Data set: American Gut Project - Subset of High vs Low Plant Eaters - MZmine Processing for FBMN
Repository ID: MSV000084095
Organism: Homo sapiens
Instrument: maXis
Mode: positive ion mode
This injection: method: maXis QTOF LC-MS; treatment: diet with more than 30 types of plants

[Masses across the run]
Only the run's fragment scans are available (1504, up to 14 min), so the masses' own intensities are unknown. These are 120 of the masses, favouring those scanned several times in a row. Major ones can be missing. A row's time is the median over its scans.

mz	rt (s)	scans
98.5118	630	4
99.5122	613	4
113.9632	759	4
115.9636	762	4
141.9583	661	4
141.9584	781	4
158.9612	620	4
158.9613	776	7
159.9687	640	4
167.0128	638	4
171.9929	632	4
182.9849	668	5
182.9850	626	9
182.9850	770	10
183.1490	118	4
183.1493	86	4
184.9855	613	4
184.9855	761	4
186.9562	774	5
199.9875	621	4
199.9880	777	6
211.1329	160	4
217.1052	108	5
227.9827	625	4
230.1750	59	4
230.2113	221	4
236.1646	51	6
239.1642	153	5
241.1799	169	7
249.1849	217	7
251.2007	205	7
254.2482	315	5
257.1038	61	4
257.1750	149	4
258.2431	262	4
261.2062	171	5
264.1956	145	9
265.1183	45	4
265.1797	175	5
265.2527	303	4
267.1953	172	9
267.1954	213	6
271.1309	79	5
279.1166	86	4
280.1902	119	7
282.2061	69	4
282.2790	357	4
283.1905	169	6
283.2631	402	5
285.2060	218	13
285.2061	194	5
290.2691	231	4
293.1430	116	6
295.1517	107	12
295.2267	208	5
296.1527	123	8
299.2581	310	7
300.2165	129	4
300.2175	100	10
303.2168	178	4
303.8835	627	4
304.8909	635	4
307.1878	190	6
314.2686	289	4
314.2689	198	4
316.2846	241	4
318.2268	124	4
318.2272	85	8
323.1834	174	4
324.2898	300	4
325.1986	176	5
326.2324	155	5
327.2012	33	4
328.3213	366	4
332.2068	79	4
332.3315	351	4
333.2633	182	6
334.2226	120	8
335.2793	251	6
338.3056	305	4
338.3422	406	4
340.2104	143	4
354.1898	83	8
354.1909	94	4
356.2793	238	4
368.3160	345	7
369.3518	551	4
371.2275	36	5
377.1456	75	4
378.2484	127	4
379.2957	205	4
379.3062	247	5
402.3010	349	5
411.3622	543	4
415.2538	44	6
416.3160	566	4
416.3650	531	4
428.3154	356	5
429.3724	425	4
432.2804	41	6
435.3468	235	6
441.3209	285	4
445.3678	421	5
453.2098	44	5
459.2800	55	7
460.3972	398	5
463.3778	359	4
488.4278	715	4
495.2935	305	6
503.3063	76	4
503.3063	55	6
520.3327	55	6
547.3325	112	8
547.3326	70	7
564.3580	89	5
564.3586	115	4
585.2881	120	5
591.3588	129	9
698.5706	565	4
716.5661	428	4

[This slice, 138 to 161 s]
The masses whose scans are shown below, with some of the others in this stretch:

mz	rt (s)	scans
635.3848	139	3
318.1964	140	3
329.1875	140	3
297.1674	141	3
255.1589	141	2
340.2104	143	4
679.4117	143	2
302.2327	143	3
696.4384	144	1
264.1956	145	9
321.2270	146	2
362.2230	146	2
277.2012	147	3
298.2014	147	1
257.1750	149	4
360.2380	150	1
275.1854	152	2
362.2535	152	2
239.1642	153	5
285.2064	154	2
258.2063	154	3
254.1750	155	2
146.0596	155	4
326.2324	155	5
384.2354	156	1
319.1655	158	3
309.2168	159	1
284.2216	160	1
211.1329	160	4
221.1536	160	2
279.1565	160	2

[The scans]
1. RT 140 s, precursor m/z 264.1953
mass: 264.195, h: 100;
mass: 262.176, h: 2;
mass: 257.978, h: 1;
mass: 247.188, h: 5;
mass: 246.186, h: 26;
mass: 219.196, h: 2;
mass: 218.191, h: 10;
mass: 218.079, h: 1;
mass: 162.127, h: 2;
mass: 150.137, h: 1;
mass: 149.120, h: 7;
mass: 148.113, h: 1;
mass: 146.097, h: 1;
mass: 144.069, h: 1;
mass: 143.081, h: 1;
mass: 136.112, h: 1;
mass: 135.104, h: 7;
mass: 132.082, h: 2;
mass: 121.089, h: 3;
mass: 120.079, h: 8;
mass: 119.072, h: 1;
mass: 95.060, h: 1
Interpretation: C16H26NO2+; most likely C16H25NO2 as [M+H]+. No structure assigned. Confidence 0.77.
Chance of each structure for C16H25NO2 [M+H]+:
- Fawcettimine, CC1CC2CC(=O)C3CCCN4CCCC23C4(O)C1 (21%)
- Lycodoline, CC1CC2CC(=O)C3CCCN4CCCC2(O)C34C1 (19%)
- other (60%)
Peaks:
- 121.089 = C8H11N+•
- 135.104 = C9H13N+•
- 136.112 = C9H14N+
- 146.097 = C10H12N+
- 149.120 = C10H15N+•
- 162.127 = C11H16N+
- 246.186 = C16H24NO+ (loss of H2O)
- 264.195 = precursor

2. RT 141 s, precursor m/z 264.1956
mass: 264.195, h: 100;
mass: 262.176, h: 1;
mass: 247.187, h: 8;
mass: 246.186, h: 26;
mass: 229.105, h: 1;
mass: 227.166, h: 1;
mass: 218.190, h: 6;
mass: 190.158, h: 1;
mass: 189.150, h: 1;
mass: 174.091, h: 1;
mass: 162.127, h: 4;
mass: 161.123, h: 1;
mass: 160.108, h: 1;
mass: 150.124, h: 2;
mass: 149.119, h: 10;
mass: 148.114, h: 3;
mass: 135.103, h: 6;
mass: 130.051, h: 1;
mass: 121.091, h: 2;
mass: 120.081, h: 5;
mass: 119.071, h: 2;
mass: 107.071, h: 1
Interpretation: C16H26NO2+; most likely C16H25NO2 as [M+H]+. No structure assigned.

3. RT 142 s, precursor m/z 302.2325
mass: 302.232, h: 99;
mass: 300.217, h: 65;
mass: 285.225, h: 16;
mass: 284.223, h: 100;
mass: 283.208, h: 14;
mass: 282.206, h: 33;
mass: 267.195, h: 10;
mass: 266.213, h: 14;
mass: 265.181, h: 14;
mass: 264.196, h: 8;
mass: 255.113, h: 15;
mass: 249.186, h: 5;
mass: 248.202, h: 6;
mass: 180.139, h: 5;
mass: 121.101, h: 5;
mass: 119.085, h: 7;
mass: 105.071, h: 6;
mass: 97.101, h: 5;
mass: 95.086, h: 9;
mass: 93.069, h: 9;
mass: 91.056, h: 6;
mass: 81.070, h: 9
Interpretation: Tentative composition C16H32NO4+. This spectrum alone may not be enough to confirm it.

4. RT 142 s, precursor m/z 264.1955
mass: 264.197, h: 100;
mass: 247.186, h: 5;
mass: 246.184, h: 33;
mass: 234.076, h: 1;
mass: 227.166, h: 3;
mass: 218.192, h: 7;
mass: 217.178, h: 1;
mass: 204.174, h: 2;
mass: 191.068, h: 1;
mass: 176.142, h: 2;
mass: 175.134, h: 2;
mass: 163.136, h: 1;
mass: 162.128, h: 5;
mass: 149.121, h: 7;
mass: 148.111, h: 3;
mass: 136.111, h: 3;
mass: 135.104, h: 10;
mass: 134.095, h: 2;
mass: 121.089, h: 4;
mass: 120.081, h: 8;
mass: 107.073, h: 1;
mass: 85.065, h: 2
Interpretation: Losses from the precursor: H2O to 246.184. Tentative formulas, best first: C16H26NO2+ 0.92. The first would be C16H25NO2 as [M+H]+. Assuming C16H26NO2+: peaks explained: 246.184 C16H24NO+, 204.174 C14H22N+, 176.142 C12H18N+, 162.128 C11H16N+, 148.111 C10H14N+, 136.111 C9H14N+, 134.095 C9H12N+, 120.081 C8H10N+, 85.065 C5H9O+. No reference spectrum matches.

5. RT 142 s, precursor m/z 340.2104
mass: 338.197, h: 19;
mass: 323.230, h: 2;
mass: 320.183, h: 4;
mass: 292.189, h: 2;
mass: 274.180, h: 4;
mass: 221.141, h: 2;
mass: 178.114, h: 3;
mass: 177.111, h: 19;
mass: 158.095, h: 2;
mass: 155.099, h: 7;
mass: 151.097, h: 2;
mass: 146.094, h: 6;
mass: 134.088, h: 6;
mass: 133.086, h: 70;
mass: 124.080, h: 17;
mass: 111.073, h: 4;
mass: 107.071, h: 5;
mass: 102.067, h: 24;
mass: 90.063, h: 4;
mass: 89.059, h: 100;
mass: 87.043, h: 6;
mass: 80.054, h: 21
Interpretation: Low-mass fragments fit 133.086 C6H13O3+, 89.059 C4H9O2+. Tentative formulas, best first: C18H30NO5+ 0.75. The first would be C18H29NO5 as [M+H]+. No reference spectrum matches.

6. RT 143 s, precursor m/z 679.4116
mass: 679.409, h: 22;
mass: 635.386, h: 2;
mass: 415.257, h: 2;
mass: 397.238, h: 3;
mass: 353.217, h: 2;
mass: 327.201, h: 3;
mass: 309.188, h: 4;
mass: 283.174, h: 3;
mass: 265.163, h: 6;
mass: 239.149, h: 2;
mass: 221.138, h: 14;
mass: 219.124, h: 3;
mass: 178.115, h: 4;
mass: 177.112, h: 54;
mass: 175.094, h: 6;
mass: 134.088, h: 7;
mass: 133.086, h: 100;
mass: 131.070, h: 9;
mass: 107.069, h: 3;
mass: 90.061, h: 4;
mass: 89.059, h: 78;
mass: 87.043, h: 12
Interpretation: Composition C30H63O16+; not identified further. Confidence 0.98.
Peaks:
- 87.043 = C4H7O2+
- 89.059 = C4H9O2+
- 131.070 = C6H11O3+
- 133.086 = C6H13O3+
- 177.112 = C8H17O4+
- 221.138 = C10H21O5+
- 265.163 = C12H25O6+
- 679.409 = precursor

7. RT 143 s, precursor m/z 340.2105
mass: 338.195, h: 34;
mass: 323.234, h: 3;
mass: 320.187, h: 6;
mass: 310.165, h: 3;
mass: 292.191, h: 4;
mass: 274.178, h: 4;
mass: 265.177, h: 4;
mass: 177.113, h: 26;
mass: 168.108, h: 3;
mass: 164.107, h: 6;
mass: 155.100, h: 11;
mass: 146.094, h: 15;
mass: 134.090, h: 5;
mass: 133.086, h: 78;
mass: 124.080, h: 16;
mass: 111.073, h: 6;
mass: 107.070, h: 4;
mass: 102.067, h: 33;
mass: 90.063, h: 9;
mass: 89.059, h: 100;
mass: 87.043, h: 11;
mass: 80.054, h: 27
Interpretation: Low-mass fragments fit 164.107 C10H14NO+, 133.086 C6H13O3+, 89.059 C4H9O2+, 87.043 C4H7O2+. Tentative formulas, best first: C18H30NO5+ 0.20. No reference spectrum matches.

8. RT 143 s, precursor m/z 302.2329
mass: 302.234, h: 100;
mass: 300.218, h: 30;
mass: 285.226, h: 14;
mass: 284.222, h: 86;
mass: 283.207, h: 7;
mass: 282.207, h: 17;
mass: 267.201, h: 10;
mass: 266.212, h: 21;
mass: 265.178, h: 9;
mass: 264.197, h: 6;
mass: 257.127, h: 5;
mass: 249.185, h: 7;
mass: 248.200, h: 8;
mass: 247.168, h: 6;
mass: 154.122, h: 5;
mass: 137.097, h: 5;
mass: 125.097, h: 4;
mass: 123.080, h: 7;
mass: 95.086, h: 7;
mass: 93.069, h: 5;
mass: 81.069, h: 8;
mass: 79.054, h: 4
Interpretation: Losses from the precursor: H2O to 284.222, 2 H2O to 266.212. Tentative formulas, best first: C16H32NO4+ 0.93. The first would be C16H31NO4 as [M+H]+. Assuming C16H32NO4+: peaks explained: 284.222 C16H30NO3+, 266.212 C16H28NO2+, 249.185 C16H25O2+, 248.200 C16H26NO+, 154.122 C9H16NO+, 123.080 C8H11O+, 93.069 C7H9+, 81.069 C6H9+, 79.054 C6H7+. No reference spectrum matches.

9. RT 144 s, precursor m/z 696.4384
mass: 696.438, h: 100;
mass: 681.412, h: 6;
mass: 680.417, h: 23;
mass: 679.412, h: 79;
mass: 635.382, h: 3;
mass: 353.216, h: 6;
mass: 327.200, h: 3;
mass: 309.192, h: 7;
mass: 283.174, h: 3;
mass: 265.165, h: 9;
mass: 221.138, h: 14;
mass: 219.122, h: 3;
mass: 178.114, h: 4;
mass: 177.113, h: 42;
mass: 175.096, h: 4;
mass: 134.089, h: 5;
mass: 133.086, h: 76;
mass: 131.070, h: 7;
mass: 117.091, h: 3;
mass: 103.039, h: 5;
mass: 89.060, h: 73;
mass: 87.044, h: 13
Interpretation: [M+NH4]+ of C30H62O16, probably HO-PEG15-OH, OCCOCCOCCOCCOCCOCCOCCOCCOCCOCCOCCOCCOCCOCCOCCO. Confidence 0.75. Class: Organooxygen compounds.
Chance of each structure for C30H62O16 [M+NH4]+:
- HO-PEG15-OH, OCCOCCOCCOCCOCCOCCOCCOCCOCCOCCOCCOCCOCCOCCOCCO (75%)
- other (25%)
Peaks:
- 87.044 = C4H7O2+
- 89.060 = C4H9O2+ (piece *CCOCCO)
- 103.039 = C4H7O3+
- 131.070 = C6H11O3+
- 133.086 = C6H13O3+ (piece *CCOCCOCCO)
- 175.096 = C8H15O4+
- 219.122 = C10H19O5+
- 221.138 = C10H21O5+ (piece *CCOCCOCCOCCOCCO)
- 265.165 = C12H25O6+ (piece *CCOCCOCCOCCOCCOCCO)
- 283.174 = C12H27O7+ (piece *OCCOCCOCCOCCOCCOCCO)
- 353.216 = C16H33O8+ (piece *CCOCCOCCOCCOCCOCCOCCOCCO)
- 635.382 = C28H59O15+ (piece *OCCOCCOCCOCCOCCOCCOCCOCCOCCOCCOCCOCCOCCOCCO)
- 679.412 = C30H63O16+ (loss of NH3)
- 696.438 = precursor

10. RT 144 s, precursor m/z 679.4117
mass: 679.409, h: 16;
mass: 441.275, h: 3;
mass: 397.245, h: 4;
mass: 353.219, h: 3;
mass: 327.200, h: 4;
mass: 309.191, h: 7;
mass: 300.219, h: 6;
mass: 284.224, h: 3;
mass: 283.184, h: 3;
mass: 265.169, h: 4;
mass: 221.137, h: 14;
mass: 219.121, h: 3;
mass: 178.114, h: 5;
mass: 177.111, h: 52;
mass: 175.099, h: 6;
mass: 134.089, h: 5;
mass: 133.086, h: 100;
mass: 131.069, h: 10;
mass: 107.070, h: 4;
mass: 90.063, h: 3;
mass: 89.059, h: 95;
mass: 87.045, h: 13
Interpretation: Elutes with scan 9, and the two masses fit one molecule, C30H62O16, as [M+NH4]+ there and [M+H]+ here. So this ion is probably C30H63O16+.
Peaks:
- 87.045 = C4H7O2+
- 89.059 = C4H9O2+
- 107.070 = C4H11O3+
- 133.086 = C6H13O3+
- 177.111 = C8H17O4+
- 221.137 = C10H21O5+
- 309.191 = C14H29O7+
- 679.409 = precursor

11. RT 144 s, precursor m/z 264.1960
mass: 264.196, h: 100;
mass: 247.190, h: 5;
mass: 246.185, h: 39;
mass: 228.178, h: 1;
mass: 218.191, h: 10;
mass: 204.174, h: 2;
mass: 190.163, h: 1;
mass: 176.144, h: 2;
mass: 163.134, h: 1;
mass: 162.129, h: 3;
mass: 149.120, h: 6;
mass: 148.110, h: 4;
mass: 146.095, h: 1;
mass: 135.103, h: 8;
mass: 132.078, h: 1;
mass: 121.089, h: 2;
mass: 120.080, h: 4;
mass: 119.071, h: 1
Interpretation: C16H26NO2+; most likely C16H25NO2 as [M+H]+. No structure assigned. This scan alone may not settle the call. Confidence 0.75.
Chance of each structure for C16H25NO2 [M+H]+:
- Fawcettimine, CC1CC2CC(=O)C3CCCN4CCCC23C4(O)C1 (13%)
- Lycodoline, CC1CC2CC(=O)C3CCCN4CCCC2(O)C34C1 (12%)
- CC1CCC2(O)N3CCCC4C(=O)CC1C42CCC3 (5%)
- other (70%)
Peaks:
- 120.080 = C8H10N+
- 135.103 = C9H13N+•
- 149.120 = C10H15N+•
- 204.174 = C14H22N+ (loss of C2H4O2)
- 218.191 = C15H24N+ (loss of CH2O2)
- 246.185 = C16H24NO+ (loss of H2O)
- 264.196 = precursor

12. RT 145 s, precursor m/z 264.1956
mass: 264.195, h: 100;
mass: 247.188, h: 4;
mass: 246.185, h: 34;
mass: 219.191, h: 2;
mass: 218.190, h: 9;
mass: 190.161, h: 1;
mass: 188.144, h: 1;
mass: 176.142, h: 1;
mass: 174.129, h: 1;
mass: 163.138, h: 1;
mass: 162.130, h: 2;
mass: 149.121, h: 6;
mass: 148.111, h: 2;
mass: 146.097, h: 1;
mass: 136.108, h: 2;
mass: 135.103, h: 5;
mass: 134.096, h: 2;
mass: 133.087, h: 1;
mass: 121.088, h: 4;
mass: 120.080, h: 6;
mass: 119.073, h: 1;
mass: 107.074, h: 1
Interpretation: C16H26NO2+; most likely C16H25NO2 as [M+H]+. No structure assigned. Confidence 0.91.
Chance of each structure for C16H25NO2 [M+H]+:
- 10-(6-methyl-2-pyridinyl)decanoic acid, Cc1cccc(CCCCCCCCCC(=O)O)n1 (54%)
- other (46%)
Peaks:
- 120.080 = C8H10N+
- 121.088 = C8H11N+•
- 134.096 = C9H12N+
- 148.111 = C10H14N+
- 218.190 = C15H24N+ (loss of CH2O2)
- 246.185 = C16H24NO+ (loss of H2O)
- 264.195 = precursor

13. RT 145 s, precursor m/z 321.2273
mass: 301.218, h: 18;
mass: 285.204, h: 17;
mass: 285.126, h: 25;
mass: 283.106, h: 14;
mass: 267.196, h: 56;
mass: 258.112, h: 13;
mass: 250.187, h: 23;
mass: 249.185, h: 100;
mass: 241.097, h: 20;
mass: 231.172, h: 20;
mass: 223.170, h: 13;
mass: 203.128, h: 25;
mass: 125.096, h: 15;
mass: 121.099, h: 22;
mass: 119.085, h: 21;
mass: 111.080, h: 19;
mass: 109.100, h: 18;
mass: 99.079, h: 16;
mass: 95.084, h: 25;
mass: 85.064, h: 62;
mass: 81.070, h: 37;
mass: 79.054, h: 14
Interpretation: C16H33O6+; most likely C16H32O6 as [M+H]+. No structure assigned. Confidence 0.91.
Peaks:
- 79.054 = C6H7+
- 81.070 = C6H9+
- 85.064 = C5H9O+
- 95.084 = C7H11+
- 99.079 = C6H11O+
- 109.100 = C8H13+
- 111.080 = C7H11O+
- 119.085 = C9H11+
- 125.096 = C8H13O+
- 249.185 = C16H25O2+
- 267.196 = C16H27O3+ (loss of 3 H2O)
- 285.204 = C16H29O4+ (loss of 2 H2O)

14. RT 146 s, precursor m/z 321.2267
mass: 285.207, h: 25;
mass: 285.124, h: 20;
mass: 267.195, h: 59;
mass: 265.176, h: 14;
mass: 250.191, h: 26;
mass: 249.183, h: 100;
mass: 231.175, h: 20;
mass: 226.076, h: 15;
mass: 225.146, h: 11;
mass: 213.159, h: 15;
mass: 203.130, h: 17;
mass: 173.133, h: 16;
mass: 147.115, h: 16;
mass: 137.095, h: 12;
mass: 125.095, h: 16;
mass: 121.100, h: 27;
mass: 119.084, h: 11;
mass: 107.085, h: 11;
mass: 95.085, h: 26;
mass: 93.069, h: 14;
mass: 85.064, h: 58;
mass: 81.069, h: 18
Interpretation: C16H33O6+; most likely C16H32O6 as [M+H]+. No structure assigned. Confidence 0.92.
Peaks:
- 85.064 = C5H9O+
- 93.069 = C7H9+
- 95.085 = C7H11+
- 107.085 = C8H11+
- 119.084 = C9H11+
- 121.100 = C9H13+
- 125.095 = C8H13O+
- 137.095 = C9H13O+
- 173.133 = C13H17+
- 249.183 = C16H25O2+
- 250.191 = C16H26O2+•
- 267.195 = C16H27O3+ (loss of 3 H2O)

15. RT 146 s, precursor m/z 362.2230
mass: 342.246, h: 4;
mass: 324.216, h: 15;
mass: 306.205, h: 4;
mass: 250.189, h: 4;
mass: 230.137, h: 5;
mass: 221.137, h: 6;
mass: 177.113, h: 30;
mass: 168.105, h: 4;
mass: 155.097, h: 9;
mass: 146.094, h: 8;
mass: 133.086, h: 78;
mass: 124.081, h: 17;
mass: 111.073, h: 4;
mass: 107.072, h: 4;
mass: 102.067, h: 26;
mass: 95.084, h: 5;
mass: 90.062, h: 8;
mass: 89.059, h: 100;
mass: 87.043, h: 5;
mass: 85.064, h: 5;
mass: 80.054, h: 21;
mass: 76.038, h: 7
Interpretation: Low-mass fragments fit 133.086 C6H13O3+, 89.059 C4H9O2+. No formula scored well. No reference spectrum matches.

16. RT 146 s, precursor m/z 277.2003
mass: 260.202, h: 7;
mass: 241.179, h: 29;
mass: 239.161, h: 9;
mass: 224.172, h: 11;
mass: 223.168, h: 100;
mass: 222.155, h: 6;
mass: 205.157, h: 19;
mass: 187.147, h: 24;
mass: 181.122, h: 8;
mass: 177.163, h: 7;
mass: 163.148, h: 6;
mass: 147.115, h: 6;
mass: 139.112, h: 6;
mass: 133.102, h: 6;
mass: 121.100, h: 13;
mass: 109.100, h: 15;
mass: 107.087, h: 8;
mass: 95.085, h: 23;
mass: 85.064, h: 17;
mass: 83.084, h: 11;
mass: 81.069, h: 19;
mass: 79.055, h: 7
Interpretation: C14H29O5+; most likely C14H28O5 as [M+H]+. No structure assigned. Confidence 0.94.
Peaks:
- 79.055 = C6H7+
- 81.069 = C6H9+
- 83.084 = C6H11+
- 85.064 = C5H9O+
- 95.085 = C7H11+
- 109.100 = C8H13+
- 139.112 = C9H15O+
- 163.148 = C12H19+
- 177.163 = C13H21+
- 181.122 = C11H17O2+
- 187.147 = C14H19+
- 223.168 = C14H23O2+ (loss of 3 H2O)
- 241.179 = C14H25O3+ (loss of 2 H2O)

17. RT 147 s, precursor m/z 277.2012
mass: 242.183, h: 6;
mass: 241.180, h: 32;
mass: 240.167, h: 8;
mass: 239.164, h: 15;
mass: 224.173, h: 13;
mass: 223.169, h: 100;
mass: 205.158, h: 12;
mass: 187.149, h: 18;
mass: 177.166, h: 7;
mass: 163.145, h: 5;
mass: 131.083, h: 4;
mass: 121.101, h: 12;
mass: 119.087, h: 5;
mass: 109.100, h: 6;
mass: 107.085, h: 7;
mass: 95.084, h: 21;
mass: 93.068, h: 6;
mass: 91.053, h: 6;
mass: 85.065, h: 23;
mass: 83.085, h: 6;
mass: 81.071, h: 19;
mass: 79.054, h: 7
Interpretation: C14H29O5+; most likely C14H28O5 as [M+H]+. No structure assigned. Confidence 0.95.
Peaks:
- 79.054 = C6H7+
- 83.085 = C6H11+
- 85.065 = C5H9O+
- 107.085 = C8H11+
- 109.100 = C8H13+
- 121.101 = C9H13+
- 187.149 = C14H19+
- 205.158 = C14H21O+
- 223.169 = C14H23O2+ (loss of 3 H2O)
- 241.180 = C14H25O3+ (loss of 2 H2O)

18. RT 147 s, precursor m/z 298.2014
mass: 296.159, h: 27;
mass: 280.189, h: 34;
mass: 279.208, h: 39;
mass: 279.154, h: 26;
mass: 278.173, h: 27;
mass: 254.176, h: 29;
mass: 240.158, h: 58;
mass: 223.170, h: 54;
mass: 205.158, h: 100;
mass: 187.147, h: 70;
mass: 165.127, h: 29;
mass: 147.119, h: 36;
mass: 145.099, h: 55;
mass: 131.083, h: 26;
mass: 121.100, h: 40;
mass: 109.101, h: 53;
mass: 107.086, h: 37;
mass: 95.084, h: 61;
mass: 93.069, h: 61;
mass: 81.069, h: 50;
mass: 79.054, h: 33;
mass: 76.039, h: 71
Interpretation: Composition C16H28NO4+; not identified further. Confidence 0.96.
Peaks:
- 76.039 = C2H6NO2+
- 79.054 = C6H7+
- 81.069 = C6H9+
- 93.069 = C7H9+
- 95.084 = C7H11+
- 107.086 = C8H11+
- 109.101 = C8H13+
- 121.100 = C9H13+
- 165.127 = C11H17O+
- 187.147 = C14H19+
- 205.158 = C14H21O+ (loss of C2H7NO3)
- 240.158 = C13H22NO3+ (loss of C3H6O)
- 280.189 = C16H26NO3+ (loss of H2O)

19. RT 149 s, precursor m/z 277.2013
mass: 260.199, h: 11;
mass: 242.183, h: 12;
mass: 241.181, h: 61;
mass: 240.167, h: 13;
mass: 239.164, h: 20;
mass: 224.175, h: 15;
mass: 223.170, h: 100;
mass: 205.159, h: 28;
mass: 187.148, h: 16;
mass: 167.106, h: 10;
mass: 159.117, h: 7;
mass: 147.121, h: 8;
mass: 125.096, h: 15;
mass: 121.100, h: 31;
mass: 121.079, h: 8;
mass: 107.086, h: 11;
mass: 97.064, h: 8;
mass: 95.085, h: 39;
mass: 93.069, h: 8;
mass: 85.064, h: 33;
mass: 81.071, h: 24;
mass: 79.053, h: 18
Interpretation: Losses from the precursor: 3 H2O to 223.170. Low-mass fragments fit 85.064 C5H9O+. No formula scored well. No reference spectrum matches.

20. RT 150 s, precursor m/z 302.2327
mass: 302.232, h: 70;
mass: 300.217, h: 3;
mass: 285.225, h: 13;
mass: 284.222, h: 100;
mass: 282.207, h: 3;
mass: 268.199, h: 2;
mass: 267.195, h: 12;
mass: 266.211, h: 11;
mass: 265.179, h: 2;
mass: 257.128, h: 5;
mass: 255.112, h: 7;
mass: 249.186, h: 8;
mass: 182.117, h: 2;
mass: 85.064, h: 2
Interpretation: C16H32NO4+; most likely C16H31NO4 as [M+H]+. No structure assigned. Confidence 0.94.
Peaks:
- 266.211 = C16H28NO2+ (loss of 2 H2O)
- 267.195 = C16H27O3+ (loss of H2O + NH3)
- 284.222 = C16H30NO3+ (loss of H2O)
- 302.232 = precursor

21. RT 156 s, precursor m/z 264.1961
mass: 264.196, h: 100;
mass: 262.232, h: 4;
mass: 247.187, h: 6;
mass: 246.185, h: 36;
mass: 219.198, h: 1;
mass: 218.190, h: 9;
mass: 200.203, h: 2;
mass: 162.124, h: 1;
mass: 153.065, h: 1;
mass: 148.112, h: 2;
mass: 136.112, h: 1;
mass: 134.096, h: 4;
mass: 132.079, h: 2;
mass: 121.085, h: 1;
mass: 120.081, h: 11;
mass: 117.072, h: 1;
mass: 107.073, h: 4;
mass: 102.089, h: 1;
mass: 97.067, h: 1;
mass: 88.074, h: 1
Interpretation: Tentatively 10-(6-methyl-2-pyridinyl)decanoic acid, Cc1cccc(CCCCCCCCCC(=O)O)n1 (C16H25NO2, [M+H]+). Confidence 0.52.
Chance of each structure for C16H25NO2 [M+H]+:
- 10-(6-methyl-2-pyridinyl)decanoic acid, Cc1cccc(CCCCCCCCCC(=O)O)n1 (52%)
- other (48%)
Peaks:
- 107.073 = C7H9N+•
- 120.081 = C8H10N+
- 132.079 = C9H10N+
- 134.096 = C9H12N+
- 148.112 = C10H14N+
- 218.190 = C15H24N+ (loss of CH2O2)
- 246.185 = C16H24NO+ (loss of H2O)
- 264.196 = precursor

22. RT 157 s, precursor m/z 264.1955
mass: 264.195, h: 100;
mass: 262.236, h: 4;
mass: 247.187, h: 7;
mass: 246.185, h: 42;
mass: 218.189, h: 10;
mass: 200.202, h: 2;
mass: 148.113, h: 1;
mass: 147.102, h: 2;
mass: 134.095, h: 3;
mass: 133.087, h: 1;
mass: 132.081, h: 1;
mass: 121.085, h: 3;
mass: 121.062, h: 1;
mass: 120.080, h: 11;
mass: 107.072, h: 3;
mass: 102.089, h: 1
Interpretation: Composition C16H26NO2+; not identified further. This ion alone may not settle the call. Confidence 0.96.
Peaks:
- 120.080 = C8H10N+
- 134.095 = C9H12N+
- 218.189 = C15H24N+ (loss of CH2O2)
- 246.185 = C16H24NO+ (loss of H2O)
- 264.195 = precursor

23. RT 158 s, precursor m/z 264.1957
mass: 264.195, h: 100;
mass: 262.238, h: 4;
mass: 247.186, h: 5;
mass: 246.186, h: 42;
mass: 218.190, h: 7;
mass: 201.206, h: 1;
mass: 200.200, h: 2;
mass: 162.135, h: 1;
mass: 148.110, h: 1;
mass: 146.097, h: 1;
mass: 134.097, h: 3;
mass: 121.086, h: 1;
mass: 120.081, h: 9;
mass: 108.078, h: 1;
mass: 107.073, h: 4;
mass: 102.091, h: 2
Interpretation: Tentatively 10-(6-methyl-2-pyridinyl)decanoic acid, Cc1cccc(CCCCCCCCCC(=O)O)n1 (C16H25NO2, [M+H]+). Confidence 0.52.
Chance of each structure for C16H25NO2 [M+H]+:
- 10-(6-methyl-2-pyridinyl)decanoic acid, Cc1cccc(CCCCCCCCCC(=O)O)n1 (52%)
- other (48%)
Peaks:
- 120.081 = C8H10N+
- 218.190 = C15H24N+ (loss of CH2O2)
- 246.186 = C16H24NO+ (loss of H2O)
- 264.195 = precursor

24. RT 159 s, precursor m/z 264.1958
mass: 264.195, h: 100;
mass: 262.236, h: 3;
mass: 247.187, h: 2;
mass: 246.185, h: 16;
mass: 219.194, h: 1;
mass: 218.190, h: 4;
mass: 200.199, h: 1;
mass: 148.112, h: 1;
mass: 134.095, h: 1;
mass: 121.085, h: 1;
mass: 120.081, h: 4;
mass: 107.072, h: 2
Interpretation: Tentatively 10-(6-methyl-2-pyridinyl)decanoic acid, Cc1cccc(CCCCCCCCCC(=O)O)n1 (C16H25NO2, [M+H]+). Confidence 0.53.
Chance of each structure for C16H25NO2 [M+H]+:
- 10-(6-methyl-2-pyridinyl)decanoic acid, Cc1cccc(CCCCCCCCCC(=O)O)n1 (53%)
- other (47%)
Peaks:
- 107.072 = C7H9N+•
- 120.081 = C8H10N+
- 134.095 = C9H12N+
- 148.112 = C10H14N+
- 218.190 = C15H24N+ (loss of CH2O2)
- 246.185 = C16H24NO+ (loss of H2O)
- 264.195 = precursor

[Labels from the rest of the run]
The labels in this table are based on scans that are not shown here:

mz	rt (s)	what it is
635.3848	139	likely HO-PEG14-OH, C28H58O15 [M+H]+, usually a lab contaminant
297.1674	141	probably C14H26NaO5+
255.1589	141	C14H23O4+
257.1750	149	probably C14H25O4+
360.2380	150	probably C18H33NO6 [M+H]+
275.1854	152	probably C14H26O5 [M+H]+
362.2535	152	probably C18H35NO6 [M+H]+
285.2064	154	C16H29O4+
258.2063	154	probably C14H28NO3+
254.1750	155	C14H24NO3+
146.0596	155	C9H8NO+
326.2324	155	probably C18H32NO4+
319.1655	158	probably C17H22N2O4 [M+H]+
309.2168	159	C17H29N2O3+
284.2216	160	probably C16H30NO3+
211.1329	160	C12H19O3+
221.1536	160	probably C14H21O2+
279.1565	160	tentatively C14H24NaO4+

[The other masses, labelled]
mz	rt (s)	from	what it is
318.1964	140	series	probably a PEG-type polymer or detergent, in a series with steps of C2H4O
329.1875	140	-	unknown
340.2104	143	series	probably a PEG-type polymer or detergent, in a series with steps of C2H4O
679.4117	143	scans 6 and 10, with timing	probably [M+H]+ of the molecule that gives 696.4384 (likely HO-PEG15-OH), usually a lab contaminant
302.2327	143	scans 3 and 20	probably C16H31NO4 [M+H]+
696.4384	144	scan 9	likely HO-PEG15-OH, C30H62O16 [M+NH4]+, usually a lab contaminant
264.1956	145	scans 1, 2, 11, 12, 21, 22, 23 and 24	tentatively 10-(6-methyl-2-pyridinyl)decanoic acid, C16H25NO2 [M+H]+
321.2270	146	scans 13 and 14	probably C16H32O6 [M+H]+
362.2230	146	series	probably a PEG-type polymer or detergent, in a series with steps of C2H4O
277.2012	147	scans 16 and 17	probably C14H28O5 [M+H]+
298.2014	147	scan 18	C16H28NO4+
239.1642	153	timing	probably [M+H-2H2O]+ of the molecule that gives 275.1854 (C14H26O5)
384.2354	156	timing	probably [M+Na]+ of the molecule that gives 362.2535 (C18H35NO6)

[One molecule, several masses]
- At 144 s, 2 masses probably come from one molecule, likely HO-PEG15-OH (C30H62O16), usually a lab contaminant: 696.4384 [M+NH4]+ and 679.4117 [M+H]+.
- At 152 s, 2 masses probably come from one molecule, C14H26O5: 275.1854 [M+H]+ and 239.1642 [M+H-2H2O]+.
- At 152 s, 2 masses probably come from one molecule, C18H35NO6: 362.2535 [M+H]+ and 384.2354 [M+Na]+.